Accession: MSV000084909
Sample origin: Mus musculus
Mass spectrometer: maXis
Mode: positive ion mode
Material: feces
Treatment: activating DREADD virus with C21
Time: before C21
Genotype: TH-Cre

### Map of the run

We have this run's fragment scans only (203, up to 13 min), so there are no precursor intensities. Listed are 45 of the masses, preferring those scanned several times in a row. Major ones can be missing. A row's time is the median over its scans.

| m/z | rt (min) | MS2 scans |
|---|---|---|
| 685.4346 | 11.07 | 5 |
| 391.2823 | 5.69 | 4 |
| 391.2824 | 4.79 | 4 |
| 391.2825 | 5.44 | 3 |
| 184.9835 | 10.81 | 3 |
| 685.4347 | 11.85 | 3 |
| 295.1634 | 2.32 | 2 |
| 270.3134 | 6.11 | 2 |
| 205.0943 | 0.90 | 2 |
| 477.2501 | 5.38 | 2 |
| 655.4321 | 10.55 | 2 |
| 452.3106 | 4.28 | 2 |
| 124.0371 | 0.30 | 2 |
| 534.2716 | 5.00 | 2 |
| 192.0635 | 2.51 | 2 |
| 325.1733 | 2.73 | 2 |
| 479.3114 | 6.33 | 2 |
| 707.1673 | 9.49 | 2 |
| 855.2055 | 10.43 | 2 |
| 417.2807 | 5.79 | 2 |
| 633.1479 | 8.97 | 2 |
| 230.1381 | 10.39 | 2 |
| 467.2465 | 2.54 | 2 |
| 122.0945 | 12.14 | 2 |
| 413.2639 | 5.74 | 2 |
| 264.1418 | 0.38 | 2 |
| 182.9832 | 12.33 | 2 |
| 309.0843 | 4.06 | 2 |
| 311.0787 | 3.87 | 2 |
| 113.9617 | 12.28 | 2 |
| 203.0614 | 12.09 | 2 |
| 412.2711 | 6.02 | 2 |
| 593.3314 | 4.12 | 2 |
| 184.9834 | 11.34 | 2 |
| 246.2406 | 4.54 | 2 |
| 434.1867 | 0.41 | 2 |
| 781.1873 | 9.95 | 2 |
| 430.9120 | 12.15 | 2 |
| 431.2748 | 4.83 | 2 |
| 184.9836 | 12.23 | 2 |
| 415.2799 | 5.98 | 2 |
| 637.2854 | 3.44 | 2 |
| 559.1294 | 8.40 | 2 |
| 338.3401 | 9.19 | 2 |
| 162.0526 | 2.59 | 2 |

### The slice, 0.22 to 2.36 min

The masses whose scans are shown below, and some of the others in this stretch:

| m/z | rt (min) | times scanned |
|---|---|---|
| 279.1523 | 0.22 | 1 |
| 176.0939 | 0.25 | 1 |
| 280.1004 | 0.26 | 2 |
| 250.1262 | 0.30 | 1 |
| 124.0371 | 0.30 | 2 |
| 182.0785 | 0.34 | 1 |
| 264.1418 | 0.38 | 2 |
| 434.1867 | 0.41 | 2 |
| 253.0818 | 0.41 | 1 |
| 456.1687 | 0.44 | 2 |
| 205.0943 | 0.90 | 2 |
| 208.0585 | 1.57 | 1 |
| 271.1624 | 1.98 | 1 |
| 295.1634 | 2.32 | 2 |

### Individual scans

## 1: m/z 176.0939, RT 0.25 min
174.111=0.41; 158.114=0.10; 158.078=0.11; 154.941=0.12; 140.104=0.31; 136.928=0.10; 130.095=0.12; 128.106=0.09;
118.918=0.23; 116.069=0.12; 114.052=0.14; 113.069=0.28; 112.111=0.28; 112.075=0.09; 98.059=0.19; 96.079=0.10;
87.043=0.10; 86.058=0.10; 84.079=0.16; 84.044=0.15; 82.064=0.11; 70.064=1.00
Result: By mass alone: 112.111 C7H14N+, 82.064 C5H8N+, 70.064 C4H8N+. Possible markers: 70.064 (proline immonium).

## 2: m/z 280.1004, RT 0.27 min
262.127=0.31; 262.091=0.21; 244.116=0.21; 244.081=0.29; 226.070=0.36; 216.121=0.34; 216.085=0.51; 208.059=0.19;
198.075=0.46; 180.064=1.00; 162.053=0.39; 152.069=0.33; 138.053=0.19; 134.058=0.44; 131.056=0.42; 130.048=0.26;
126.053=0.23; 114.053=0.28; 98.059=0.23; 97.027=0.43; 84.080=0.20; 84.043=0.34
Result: C10H18NO8+; most likely C10H17NO8 as [M+H]+. No structure assigned. Estimated probability 0.90.
Annotated peaks:
  226.070: C10H12NO5+ (3 H2O lost)
  216.085: C9H14NO5+ (CH2O2 + H2O lost)
  208.059: C10H10NO4+
  198.075: C9H12NO4+
  180.064: C9H10NO3+
  162.053: C9H8NO2+
  152.069: C8H10NO2+
  138.053: C7H8NO2+
  134.058: C8H8NO+
  130.048: C5H8NO3+ (C5H10O5 lost)
  126.053: C6H8NO2+ (C4H10O6 lost)
  114.053: C5H8NO2+ (C5H10O6 lost)
  98.059: C5H8NO+ (C5H10O7 lost)
  97.027: C5H5O2+ (C5H13NO6 lost)
  84.080: C5H10N+ (C5H8O8 lost)
  84.043: C4H6NO+ (C6H12O7 lost)

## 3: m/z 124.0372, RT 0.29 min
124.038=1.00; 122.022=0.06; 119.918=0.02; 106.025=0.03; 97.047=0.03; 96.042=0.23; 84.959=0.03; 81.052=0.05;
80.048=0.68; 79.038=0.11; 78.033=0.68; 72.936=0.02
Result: Precursor loses CO to 96.042, CO2 to 80.048. By mass alone: 80.048 C5H6N+, 78.033 C5H4N+.

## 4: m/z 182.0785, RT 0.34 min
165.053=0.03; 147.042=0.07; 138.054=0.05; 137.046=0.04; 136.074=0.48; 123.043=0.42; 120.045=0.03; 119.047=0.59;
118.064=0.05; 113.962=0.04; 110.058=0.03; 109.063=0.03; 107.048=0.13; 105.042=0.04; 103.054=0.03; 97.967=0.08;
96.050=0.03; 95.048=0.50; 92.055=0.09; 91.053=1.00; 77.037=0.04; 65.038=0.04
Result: Ion formula probably C7H13NNaO3+. The call may need more than this one scan. Estimated probability 0.72.
Annotated peaks:
  123.043: C7H7O2+
  107.048: C7H7O+
  95.048: C6H7O+
  91.053: C7H7+
  77.037: C6H5+
  65.038: C5H5+

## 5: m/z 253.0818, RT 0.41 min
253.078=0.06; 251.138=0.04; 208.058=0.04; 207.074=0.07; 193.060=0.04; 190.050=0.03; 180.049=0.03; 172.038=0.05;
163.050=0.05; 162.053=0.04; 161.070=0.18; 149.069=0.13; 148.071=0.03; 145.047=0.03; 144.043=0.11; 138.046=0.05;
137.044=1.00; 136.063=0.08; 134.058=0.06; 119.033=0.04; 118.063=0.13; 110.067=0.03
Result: Unassigned.

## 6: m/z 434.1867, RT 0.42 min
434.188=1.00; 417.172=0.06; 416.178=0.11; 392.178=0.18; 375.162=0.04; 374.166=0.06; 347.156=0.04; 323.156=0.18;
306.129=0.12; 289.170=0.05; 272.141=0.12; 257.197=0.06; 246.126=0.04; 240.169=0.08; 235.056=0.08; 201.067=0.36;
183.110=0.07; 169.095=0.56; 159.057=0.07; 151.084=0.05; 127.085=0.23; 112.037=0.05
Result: Precursor loses C2H4O2 to 374.166. Ranked ion formulas (unconfirmed): C25H28N3O2S+, score 0.57; C19H29N3NaO7+, score 0.23. Top candidate: [M+H]+ of C25H27N3O2S. Assuming C25H28N3O2S+: peaks explained: 374.166 C23H24N3S+, 323.156 C20H23N2S+, 306.129 C20H20NS+, 235.056 C16H11S+, 183.110 C9H15N2O2+, 169.095 C8H13N2O2+, 159.057 C6H11N2OS+, 151.084 C8H11N2O+, 127.085 C6H11N2O+, 112.037 C5H6NO2+.

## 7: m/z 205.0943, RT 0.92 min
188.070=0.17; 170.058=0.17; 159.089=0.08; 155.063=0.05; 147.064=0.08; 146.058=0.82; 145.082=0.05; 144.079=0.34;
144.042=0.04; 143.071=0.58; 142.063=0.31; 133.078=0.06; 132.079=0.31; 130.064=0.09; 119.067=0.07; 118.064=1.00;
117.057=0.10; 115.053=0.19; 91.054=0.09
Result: By mass alone: 144.079 C10H10N+, 142.063 C10H8N+, 132.079 C9H10N+, 118.064 C8H8N+, 115.053 C9H7+, 91.054 C7H7+.

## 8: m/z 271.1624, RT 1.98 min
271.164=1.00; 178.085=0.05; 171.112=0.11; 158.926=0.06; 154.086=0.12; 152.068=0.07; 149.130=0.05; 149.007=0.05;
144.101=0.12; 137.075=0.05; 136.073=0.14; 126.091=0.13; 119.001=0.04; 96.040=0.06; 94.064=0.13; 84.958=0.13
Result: Ion formula probably C13H23N2O4+. A better scan would help confirm this.

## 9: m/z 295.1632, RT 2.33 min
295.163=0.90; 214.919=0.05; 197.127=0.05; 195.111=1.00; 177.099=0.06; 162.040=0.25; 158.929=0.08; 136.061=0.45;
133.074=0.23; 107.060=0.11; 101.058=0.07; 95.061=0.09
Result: Ion formula probably C15H23N2O4+. Estimated probability 0.80.
Annotated peaks:
  295.163: C15H23N2O4+ (precursor)
  197.127: C10H17N2O2+ (C5H6O2 lost)
  195.111: C10H15N2O2+ (C5H8O2 lost)
  162.040: C8H6N2O2+•
  136.061: C7H8N2O+•
  107.060: C6H7N2+ (C9H16O4 lost)
  101.058: C5H9O2+ (C10H14N2O2 lost)

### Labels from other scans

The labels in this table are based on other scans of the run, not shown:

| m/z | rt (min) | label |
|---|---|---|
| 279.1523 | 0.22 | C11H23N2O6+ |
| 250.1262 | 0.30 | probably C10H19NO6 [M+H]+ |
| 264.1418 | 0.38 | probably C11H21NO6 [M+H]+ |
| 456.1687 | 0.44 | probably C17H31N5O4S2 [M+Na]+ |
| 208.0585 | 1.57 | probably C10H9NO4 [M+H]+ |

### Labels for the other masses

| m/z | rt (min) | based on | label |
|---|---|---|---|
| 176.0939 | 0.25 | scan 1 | unknown |
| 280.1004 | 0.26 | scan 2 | probably C10H17NO8 [M+H]+ |
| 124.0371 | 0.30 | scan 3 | unknown |
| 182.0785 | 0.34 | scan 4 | tentatively C7H13NNaO3+ |
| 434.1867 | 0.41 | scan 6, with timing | probably [M+H]+ of the molecule that gives 456.1687 (C17H31N5O4S2) |
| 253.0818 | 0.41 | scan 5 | unknown |
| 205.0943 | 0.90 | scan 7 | unknown |
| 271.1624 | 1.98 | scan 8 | tentatively C13H23N2O4+ |
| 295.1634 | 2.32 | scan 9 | tentatively C15H23N2O4+ |

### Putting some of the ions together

- At 0.44 min, 2 masses probably come from one molecule, C17H31N5O4S2: 456.1687 [M+Na]+ and 434.1867 [M+H]+.